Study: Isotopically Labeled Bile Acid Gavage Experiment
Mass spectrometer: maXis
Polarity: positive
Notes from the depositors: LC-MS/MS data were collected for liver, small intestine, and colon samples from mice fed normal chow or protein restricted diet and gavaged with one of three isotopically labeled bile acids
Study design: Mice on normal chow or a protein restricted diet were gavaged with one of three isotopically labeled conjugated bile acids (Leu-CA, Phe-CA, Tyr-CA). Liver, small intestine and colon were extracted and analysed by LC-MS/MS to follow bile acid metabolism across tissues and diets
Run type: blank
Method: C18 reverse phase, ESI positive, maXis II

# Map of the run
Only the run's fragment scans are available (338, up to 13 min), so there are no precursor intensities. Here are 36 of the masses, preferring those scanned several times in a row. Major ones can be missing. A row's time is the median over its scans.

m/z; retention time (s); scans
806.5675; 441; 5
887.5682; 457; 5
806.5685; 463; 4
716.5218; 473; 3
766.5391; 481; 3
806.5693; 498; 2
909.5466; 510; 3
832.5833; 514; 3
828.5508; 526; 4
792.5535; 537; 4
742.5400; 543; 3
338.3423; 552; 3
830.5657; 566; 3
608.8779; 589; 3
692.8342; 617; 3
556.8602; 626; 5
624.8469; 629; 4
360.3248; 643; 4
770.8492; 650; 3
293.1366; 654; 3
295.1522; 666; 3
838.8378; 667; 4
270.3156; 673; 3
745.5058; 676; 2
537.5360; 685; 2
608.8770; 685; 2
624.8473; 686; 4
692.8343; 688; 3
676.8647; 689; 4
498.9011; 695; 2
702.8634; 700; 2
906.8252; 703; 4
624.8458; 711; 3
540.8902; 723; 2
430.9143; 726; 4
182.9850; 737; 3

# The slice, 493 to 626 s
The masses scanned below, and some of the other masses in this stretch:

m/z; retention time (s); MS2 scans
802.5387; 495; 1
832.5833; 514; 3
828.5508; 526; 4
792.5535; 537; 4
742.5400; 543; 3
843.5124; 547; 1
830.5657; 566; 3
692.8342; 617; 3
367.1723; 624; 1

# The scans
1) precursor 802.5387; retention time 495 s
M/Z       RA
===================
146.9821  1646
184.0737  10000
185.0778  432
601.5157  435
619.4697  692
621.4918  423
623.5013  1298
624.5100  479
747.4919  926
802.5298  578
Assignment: Likely the lipid PC 38:8 (C46H76NO8P, [M+H]+). Confidence 0.89.
Peak assignments:
802.5298: C46H77NO8P+ precursor
747.4919: C43H72O8P+ (loss of C3H5N)
601.5157: C39H69O4+
184.0737: C5H15NO4P+

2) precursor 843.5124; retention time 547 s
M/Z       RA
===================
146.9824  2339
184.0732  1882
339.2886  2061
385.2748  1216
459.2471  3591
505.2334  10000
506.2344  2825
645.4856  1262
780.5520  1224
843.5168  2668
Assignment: Tentative composition C46H77NaO10P+.
Peak assignments:
843.5168: C46H77NaO10P+ precursor
385.2748: C25H37O3+
339.2886: C21H39O3+

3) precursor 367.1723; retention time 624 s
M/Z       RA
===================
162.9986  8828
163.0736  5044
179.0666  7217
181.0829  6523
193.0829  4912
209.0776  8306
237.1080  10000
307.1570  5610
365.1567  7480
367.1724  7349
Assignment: Tentative composition C17H28NaO7+. The call may need more than this one scan.

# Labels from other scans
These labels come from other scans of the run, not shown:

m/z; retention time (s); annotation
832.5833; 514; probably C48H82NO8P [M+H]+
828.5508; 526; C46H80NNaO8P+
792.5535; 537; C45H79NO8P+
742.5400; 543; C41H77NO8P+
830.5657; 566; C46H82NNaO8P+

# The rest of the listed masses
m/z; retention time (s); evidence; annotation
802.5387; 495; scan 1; likely PC 38:8, C46H76NO8P [M+H]+
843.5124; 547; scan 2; tentatively C46H77NaO10P+
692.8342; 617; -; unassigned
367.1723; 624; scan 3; tentatively C17H28NaO7+